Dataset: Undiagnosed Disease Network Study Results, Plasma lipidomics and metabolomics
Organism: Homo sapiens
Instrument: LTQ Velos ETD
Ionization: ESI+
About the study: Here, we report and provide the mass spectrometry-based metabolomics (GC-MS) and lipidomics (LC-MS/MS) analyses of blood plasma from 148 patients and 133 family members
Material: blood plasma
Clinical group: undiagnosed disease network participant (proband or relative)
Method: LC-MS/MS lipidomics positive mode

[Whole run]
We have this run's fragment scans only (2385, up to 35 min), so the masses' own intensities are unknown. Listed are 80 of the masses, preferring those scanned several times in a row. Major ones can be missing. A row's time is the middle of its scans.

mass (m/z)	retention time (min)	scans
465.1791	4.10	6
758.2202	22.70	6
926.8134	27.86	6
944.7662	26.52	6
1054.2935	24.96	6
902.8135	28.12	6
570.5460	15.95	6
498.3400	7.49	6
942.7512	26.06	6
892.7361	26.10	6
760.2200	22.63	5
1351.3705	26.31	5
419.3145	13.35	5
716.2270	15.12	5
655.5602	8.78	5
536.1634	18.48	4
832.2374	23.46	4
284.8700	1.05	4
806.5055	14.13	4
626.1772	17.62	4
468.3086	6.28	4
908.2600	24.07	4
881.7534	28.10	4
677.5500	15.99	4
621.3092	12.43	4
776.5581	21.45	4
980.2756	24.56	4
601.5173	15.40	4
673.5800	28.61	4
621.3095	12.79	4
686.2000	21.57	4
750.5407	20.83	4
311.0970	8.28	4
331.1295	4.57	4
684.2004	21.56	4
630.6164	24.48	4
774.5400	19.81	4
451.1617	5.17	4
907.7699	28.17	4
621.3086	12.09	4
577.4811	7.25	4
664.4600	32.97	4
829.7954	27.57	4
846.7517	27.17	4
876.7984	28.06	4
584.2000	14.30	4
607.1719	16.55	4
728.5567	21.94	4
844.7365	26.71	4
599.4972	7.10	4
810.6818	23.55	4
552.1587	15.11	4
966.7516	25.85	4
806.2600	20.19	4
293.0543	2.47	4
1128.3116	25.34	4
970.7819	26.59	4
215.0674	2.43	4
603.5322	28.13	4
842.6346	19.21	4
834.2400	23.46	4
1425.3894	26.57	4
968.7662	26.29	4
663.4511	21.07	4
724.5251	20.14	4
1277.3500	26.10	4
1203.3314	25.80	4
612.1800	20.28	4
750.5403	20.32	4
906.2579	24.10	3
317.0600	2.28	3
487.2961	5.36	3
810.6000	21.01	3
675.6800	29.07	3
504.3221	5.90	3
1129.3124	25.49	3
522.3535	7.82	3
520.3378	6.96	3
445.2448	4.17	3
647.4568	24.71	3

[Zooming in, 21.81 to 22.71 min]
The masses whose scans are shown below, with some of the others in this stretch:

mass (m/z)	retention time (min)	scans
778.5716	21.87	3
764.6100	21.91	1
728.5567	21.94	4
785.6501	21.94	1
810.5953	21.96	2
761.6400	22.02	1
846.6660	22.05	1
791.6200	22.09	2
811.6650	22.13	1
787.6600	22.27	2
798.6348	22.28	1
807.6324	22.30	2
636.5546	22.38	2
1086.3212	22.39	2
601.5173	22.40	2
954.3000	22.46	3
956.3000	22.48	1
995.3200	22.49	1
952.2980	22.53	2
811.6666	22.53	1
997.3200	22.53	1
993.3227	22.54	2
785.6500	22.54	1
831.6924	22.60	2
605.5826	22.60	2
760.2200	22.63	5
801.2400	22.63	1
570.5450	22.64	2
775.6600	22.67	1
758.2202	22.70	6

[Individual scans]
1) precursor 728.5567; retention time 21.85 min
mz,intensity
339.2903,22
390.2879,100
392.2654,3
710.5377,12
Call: Best ion formula, uncertain: C41H79NO7P+. Estimated probability 0.81. Likely class: Glycerophospholipids.
Fragment ions: 339.2903 C21H39O3+

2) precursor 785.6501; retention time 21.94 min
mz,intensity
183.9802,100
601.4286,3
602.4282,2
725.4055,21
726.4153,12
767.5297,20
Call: Best ion formula, uncertain: C45H90N2O6P+. A better scan would help confirm this.

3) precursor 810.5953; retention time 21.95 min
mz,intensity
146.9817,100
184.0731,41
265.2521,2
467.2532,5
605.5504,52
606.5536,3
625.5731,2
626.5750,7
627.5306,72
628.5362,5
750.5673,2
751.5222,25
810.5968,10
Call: The ion is C44H86NNaO8P+. A better scan would help confirm this. Estimated probability 0.92.
Fragment ions: 810.5968 C44H86NNaO8P+ precursor; 751.5222 C41H77NaO8P+ loss of C3H9N; 627.5306 C39H72NaO4+; 605.5504 C39H73O4+; 467.2532 C23H41NaO6P+; 146.9817 C2H5NaO4P+

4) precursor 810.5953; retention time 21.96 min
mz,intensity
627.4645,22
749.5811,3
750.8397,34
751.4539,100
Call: Best ion formula, uncertain: C44H86NNaO8P+. A better scan would help confirm this. Some main peaks are unassigned, so the spectrum may be mixed.

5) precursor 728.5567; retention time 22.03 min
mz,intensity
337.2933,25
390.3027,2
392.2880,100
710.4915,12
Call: Best ion formula, uncertain: C41H79NO7P+. A better scan would help confirm this. Some main peaks are unassigned, so the spectrum may be mixed.

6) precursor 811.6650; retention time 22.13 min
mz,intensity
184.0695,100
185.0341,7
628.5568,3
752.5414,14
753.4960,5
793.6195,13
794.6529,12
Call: Best ion formula, uncertain: C47H92N2O6P+.

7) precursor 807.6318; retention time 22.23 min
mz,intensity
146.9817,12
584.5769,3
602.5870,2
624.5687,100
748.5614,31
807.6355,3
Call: A weak lead: SM 40:2;O2, C45H89N2O6P, [M+Na]+. Estimated probability 0.51.
Fragment ions: 807.6355 C45H89N2NaO6P+ precursor; 748.5614 C42H80NNaO6P+ loss of C3H9N; 146.9817 C2H5NaO4P+

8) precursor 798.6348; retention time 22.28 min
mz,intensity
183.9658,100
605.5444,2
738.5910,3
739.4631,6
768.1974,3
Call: Best ion formula, uncertain: C46H89NO7P+. A better scan would help confirm this.

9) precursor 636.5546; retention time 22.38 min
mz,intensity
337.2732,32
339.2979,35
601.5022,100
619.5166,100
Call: Best ion formula, uncertain: C39H74NO5+.

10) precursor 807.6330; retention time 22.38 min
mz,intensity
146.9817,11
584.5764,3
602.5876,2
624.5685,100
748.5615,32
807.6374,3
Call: A weak lead: SM 40:2;O2, C45H89N2O6P, [M+Na]+. Estimated probability 0.51.
Fragment ions: 807.6374 C45H89N2NaO6P+ precursor; 748.5615 C42H80NNaO6P+ loss of C3H9N; 146.9817 C2H5NaO4P+

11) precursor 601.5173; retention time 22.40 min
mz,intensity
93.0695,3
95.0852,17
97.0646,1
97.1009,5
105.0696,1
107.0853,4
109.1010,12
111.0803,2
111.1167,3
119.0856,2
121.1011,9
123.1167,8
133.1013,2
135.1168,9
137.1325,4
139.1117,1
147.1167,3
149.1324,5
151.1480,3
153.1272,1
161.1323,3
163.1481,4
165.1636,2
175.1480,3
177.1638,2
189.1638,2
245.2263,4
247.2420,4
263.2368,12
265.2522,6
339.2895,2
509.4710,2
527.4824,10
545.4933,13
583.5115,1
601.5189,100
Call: Best ion formula, uncertain: C39H69O4+. Estimated probability 0.85.
Fragment ions: 601.5189 C39H69O4+ precursor; 545.4933 C36H65O3+ loss of C3H4O; 527.4824 C36H63O2+ loss of C3H6O2; 509.4710 C36H61O+ loss of C3H8O3; 339.2895 C21H39O3+; 265.2522 C18H33O+; 263.2368 C18H31O+; 247.2420 C18H31+; 245.2263 C18H29+; 189.1638 C14H21+; 177.1638 C13H21+; 175.1480 C13H19+; 165.1636 C12H21+; 163.1481 C12H19+; 161.1323 C12H17+; 153.1272 C10H17O+; 151.1480 C11H19+; 149.1324 C11H17+; 147.1167 C11H15+; 139.1117 C9H15O+; 137.1325 C10H17+; 135.1168 C10H15+; 133.1013 C10H13+; 123.1167 C9H15+; 121.1011 C9H13+; 119.0856 C9H11+; 111.1167 C8H15+; 111.0803 C7H11O+; 109.1010 C8H13+; 107.0853 C8H11+; 105.0696 C8H9+; 97.1009 C7H13+; 97.0646 C6H9O+; 95.0852 C7H11+; 93.0695 C7H9+

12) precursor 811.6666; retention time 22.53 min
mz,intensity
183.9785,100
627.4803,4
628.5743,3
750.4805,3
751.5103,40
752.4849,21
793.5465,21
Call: Ion C47H92N2O6P+, likely [M+H]+ of C47H91N2O6P; structure open. Estimated probability 0.76.

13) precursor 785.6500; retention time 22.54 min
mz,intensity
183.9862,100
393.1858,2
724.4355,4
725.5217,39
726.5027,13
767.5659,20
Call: Best ion formula, uncertain: C45H90N2O6P+.

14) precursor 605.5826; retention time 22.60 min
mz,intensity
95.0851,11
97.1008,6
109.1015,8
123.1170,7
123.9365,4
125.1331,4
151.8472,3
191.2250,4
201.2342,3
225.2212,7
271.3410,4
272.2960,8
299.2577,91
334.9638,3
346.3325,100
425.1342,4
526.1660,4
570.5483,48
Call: Mass differences fit H2O + NH3 to 570.5483. Fragments with one fitting formula: 123.1170 C9H15+, 109.1015 C8H13+, 97.1008 C7H13+, 95.0851 C7H11+. No formula scored well. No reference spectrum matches.

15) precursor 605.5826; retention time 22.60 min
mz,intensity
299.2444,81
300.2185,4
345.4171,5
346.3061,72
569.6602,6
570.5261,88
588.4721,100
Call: Reads as inorganic or metal-containing ion. A better scan would help confirm this. Estimated probability 0.78.

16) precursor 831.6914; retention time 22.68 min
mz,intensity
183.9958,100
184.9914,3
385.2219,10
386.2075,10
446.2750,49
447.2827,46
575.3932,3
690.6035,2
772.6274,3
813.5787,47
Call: Best ion formula, uncertain: C47H96N2O7P+. A better scan would help confirm this.

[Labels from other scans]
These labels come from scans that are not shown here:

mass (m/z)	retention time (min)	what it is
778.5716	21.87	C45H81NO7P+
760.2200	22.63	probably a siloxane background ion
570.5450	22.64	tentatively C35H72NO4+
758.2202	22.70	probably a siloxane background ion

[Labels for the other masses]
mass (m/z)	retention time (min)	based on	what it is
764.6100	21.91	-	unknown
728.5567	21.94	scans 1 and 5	tentatively C41H79NO7P+
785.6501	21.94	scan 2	tentatively C45H90N2O6P+
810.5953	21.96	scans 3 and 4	probably C44H86NNaO8P+
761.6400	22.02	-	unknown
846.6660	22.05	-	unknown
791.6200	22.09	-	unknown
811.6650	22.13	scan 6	tentatively C47H92N2O6P+
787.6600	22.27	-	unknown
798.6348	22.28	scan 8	tentatively C46H89NO7P+
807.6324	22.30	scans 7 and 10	tentatively SM 40:2;O2, C45H89N2O6P [M+Na]+
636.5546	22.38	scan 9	tentatively C39H74NO5+
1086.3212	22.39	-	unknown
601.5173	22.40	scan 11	tentatively C39H69O4+
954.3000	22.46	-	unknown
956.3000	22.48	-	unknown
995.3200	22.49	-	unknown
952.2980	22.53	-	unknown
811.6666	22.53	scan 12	probably C47H91N2O6P [M+H]+
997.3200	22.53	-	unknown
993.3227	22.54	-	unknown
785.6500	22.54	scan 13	tentatively C45H90N2O6P+
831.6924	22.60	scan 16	tentatively C47H96N2O7P+
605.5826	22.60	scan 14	unknown
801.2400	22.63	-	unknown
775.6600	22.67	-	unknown